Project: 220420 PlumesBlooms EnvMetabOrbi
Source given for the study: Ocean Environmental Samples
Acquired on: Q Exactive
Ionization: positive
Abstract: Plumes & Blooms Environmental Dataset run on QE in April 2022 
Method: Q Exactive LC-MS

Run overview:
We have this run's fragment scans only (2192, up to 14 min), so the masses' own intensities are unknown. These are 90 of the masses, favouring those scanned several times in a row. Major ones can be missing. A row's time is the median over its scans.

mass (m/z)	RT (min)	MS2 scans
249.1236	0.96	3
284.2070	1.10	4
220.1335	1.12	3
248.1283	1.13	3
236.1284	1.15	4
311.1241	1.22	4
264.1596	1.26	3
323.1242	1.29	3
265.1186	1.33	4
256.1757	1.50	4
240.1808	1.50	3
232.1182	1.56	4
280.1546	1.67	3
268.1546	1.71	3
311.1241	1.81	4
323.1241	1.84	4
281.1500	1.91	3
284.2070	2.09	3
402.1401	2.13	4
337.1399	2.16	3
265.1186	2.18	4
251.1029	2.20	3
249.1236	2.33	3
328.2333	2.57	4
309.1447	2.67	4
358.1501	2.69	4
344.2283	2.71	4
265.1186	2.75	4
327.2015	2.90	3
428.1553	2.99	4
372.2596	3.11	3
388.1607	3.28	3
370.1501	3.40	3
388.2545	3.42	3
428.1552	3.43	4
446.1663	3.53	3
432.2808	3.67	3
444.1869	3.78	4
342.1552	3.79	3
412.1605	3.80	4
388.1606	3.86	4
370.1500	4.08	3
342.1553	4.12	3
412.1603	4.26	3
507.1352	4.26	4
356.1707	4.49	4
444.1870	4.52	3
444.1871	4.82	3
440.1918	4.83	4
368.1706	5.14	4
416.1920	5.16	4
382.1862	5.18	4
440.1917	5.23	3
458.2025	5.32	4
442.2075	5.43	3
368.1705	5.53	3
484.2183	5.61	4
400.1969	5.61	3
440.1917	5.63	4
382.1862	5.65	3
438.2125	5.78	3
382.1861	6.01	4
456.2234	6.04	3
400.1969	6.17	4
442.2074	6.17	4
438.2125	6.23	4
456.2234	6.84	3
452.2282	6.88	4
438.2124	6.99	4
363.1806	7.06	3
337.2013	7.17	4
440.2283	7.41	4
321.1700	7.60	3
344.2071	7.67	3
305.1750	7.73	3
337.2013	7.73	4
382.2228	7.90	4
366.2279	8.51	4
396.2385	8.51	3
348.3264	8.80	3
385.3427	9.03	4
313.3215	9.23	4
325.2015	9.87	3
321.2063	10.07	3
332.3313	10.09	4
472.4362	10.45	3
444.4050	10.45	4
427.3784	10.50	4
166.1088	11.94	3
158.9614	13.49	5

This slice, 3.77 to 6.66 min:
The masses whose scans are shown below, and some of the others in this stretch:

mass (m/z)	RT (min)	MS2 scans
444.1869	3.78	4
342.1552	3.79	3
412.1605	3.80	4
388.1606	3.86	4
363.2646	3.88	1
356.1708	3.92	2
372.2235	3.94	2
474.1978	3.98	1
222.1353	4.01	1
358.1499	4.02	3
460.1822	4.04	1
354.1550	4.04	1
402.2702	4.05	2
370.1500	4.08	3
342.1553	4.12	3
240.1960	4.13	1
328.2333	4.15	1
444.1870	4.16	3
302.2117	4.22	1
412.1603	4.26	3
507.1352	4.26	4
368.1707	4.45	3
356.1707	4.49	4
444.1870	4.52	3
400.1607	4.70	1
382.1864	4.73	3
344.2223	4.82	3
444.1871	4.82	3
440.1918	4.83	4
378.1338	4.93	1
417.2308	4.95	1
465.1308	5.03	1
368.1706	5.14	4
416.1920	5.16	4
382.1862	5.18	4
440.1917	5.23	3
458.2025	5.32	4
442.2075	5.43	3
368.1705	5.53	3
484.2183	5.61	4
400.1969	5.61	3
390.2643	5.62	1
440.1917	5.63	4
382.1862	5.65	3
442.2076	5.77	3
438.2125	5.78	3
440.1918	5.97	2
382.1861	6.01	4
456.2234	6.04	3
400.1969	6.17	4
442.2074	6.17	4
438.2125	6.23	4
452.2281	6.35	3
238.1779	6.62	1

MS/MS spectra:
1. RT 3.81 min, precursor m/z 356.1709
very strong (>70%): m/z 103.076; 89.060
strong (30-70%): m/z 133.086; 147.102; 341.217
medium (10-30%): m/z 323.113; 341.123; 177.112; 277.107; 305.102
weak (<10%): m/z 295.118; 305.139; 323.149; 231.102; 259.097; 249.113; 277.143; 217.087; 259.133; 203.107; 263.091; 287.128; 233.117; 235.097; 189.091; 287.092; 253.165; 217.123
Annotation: C17H26NO7+; most likely C17H22O7 as [M+NH4]+. No structure assigned. Estimated probability 0.86.

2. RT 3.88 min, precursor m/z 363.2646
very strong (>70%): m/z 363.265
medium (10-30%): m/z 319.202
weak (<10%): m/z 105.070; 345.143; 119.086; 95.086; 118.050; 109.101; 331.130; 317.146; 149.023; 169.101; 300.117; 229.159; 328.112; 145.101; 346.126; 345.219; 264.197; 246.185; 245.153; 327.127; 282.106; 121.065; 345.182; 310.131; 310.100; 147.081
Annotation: Best ion formula, uncertain: C21H35N2O3+. A better scan would help confirm this. Estimated probability 0.76.

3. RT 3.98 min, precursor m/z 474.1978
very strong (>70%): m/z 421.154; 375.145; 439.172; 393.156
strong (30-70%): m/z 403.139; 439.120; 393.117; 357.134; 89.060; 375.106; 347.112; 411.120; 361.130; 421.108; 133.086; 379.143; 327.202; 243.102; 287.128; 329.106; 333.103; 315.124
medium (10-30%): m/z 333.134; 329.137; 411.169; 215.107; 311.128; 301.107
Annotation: C21H32NO11+; most likely C21H28O11 as [M+NH4]+. No structure assigned.

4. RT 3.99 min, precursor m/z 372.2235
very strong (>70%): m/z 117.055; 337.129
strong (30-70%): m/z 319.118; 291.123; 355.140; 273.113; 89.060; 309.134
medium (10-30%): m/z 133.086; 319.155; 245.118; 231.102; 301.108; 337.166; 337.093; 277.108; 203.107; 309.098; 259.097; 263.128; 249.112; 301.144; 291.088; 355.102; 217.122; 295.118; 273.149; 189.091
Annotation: Small ions: 133.086 C6H13O3+, 117.055 C5H9O3+, 89.060 C4H9O2+. Often a marker: 133.086 (polyethylene glycol unit), 89.060 (polyethylene glycol unit); isomers are possible.

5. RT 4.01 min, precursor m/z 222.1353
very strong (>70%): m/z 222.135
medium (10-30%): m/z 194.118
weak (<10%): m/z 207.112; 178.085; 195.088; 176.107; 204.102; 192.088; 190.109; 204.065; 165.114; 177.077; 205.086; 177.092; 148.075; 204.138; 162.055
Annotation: Fragments: 192.088 C8H10N5O+, 190.109 C9H12N5+, 165.114 C8H13N4+. Best ion formula, uncertain: C10H16N5O+.

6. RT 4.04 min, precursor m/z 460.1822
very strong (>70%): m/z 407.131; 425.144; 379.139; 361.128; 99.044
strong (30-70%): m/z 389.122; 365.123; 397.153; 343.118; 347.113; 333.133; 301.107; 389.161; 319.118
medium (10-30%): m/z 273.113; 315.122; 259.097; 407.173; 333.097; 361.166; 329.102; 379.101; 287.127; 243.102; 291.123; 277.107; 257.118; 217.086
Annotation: C20H30NO11+; most likely C20H26O11 as [M+NH4]+. No structure assigned. Estimated probability 0.95.

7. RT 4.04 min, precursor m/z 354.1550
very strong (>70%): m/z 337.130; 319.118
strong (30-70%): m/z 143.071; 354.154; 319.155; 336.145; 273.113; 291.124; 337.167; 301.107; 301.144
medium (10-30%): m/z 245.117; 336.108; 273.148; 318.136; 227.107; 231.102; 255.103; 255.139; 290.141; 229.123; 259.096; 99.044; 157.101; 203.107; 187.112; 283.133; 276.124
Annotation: The ion is C17H24NO7+. Estimated probability 1.00.

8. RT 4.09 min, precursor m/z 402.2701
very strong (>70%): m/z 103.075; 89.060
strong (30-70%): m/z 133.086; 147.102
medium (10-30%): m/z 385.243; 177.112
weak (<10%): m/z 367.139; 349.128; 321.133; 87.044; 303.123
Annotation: Assigned product ions: 147.102 C7H15O3+, 133.086 C6H13O3+, 103.075 C5H11O2+, 89.060 C4H9O2+. Likely COCCOCCOCCOCCOCCOCCOCCOCCO (C17H36O9, [M+NH4]+). Estimated probability 0.76.
Candidates for C17H36O9 [M+NH4]+, with the chance of each:
  COCCOCCOCCOCCOCCOCCOCCOCCO, p=0.76
  other, p=0.24

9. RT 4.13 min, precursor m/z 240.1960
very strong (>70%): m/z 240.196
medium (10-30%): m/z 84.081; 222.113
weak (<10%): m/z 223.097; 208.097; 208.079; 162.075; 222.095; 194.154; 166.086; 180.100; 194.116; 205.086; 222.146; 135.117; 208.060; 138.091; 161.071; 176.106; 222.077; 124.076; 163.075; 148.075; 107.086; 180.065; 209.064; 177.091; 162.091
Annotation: Best ion formula, uncertain: C14H26NO2+. This spectrum alone may not be enough to confirm it.

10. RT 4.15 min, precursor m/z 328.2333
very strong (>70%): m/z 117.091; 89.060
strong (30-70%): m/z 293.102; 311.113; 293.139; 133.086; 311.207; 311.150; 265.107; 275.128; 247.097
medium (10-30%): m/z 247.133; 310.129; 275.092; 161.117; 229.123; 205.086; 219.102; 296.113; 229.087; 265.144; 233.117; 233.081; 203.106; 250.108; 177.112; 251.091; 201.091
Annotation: [M+NH4]+ of C14H30O7; best candidate, uncertain: CCOCCOCCOCCOCCOCCOCCO. Some main peaks are unassigned, so the spectrum may be mixed.

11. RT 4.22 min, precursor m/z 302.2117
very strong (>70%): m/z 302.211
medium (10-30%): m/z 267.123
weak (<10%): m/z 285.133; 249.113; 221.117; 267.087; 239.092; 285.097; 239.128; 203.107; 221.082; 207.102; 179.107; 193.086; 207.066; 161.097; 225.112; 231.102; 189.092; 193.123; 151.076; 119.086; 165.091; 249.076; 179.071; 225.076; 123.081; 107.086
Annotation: Best ion formula, uncertain: C19H28NO2+. This ion alone may not settle the call.

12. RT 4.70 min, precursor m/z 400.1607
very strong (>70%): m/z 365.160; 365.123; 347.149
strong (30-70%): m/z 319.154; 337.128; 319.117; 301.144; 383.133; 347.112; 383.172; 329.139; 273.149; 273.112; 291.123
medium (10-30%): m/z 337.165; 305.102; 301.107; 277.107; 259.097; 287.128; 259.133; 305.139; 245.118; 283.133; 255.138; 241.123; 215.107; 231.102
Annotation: C18H26NO9+; most likely C18H22O9 as [M+NH4]+. No structure assigned. Estimated probability 0.98.

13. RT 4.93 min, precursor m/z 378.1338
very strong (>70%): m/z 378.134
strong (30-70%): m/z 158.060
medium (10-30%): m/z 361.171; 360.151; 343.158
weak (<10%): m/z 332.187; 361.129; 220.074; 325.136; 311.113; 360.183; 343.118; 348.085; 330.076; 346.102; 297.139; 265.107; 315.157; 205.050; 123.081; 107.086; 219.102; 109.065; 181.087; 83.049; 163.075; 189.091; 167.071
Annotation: The ion is C22H20NO5+. A better scan would help confirm this.

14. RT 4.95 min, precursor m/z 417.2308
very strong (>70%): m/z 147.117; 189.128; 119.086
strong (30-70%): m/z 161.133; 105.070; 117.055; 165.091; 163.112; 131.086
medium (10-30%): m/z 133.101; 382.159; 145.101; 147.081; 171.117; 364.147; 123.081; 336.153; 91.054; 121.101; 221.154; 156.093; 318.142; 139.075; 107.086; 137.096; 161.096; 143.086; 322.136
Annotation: Formula candidates: C23H34N2O3P+, score 0.34. Small ions: 161.133 C12H17+, 147.117 C11H15+, 119.086 C9H11+, 117.055 C5H9O3+, 105.070 C8H9+.

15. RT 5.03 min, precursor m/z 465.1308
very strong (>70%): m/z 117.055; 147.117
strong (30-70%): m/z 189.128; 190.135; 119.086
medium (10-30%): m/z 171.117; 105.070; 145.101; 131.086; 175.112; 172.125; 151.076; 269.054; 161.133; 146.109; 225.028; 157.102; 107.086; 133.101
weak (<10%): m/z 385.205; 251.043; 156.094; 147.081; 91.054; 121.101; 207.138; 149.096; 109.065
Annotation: Formula candidates: C25H25N2O3S2+, score 0.27. Small ions: 171.117 C13H15+, 147.117 C11H15+, 119.086 C9H11+, 117.055 C5H9O3+, 105.070 C8H9+.

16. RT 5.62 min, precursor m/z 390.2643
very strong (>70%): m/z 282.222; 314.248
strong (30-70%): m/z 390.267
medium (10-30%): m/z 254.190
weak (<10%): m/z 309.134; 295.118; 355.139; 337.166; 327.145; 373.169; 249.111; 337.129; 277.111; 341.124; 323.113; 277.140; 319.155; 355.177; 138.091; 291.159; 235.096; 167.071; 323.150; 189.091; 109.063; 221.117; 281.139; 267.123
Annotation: Formula candidates: C23H36NO4+, score 0.64.

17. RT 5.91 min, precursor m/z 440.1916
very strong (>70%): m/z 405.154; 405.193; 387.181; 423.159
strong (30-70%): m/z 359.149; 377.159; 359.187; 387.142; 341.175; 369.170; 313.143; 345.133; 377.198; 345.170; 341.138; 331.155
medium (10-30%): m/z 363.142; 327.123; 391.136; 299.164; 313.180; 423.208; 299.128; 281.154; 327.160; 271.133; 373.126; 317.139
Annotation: Peaks explained: 377.159 C20H25O7+, 359.149 C20H23O6+, 345.133 C19H21O6+, 313.143 C19H21O4+. C21H30NO9+; most likely C21H26O9 as [M+NH4]+. No structure assigned. Estimated probability 0.93.

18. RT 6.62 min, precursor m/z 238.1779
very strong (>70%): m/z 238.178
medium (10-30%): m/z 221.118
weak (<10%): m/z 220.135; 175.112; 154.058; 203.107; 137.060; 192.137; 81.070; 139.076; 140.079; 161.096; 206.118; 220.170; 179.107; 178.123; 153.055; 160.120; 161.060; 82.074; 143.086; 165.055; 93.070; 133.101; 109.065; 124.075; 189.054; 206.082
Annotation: The ion is C12H25NNaO2+. This ion alone may not settle the call.

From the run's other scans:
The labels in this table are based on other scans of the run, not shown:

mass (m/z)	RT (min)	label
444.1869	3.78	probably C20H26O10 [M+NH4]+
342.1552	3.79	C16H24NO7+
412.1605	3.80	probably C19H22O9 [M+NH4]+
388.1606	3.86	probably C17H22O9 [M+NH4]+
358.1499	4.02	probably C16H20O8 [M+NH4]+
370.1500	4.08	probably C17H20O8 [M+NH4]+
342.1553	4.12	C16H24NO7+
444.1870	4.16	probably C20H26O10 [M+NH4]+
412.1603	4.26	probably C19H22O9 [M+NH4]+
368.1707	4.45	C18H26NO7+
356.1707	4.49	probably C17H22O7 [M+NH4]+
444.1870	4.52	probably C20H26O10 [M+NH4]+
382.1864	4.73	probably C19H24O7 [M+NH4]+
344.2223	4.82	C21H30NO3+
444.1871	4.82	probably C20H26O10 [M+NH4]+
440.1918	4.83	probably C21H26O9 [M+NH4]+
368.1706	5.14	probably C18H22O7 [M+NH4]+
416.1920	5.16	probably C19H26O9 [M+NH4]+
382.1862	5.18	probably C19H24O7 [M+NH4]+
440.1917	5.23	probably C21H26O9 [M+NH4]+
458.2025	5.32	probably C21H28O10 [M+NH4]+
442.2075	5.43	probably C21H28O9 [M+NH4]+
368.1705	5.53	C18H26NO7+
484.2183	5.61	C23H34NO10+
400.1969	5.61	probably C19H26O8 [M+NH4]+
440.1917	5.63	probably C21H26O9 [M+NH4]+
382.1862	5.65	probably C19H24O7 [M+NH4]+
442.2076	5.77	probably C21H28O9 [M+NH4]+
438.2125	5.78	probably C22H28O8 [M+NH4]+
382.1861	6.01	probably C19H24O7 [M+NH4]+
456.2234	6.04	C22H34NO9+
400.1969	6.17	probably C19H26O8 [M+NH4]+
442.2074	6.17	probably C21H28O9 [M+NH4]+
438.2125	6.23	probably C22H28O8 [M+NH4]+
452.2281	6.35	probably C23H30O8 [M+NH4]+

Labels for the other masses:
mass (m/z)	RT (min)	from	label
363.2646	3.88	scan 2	tentatively C21H35N2O3+
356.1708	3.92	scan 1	probably C17H22O7 [M+NH4]+
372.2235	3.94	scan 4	unknown
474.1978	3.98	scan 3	probably C21H28O11 [M+NH4]+
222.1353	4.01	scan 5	tentatively C10H16N5O+
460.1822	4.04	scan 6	probably C20H26O11 [M+NH4]+
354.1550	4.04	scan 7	C17H24NO7+
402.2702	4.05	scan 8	likely COCCOCCOCCOCCOCCOCCOCCOCCO, C17H36O9 [M+NH4]+, usually a lab contaminant
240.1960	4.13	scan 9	tentatively C14H26NO2+
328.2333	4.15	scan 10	tentatively CCOCCOCCOCCOCCOCCOCCO, C14H30O7 [M+NH4]+ (the spectrum may be mixed), usually a lab contaminant
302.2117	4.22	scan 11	tentatively C19H28NO2+
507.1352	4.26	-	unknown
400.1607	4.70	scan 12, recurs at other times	probably C18H22O9 [M+NH4]+ (perhaps background, or a peak's tail)
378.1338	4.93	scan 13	probably C22H20NO5+
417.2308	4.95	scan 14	unknown
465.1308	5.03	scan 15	unknown
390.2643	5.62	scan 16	unknown
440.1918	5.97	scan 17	probably C21H26O9 [M+NH4]+
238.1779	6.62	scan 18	probably C12H25NNaO2+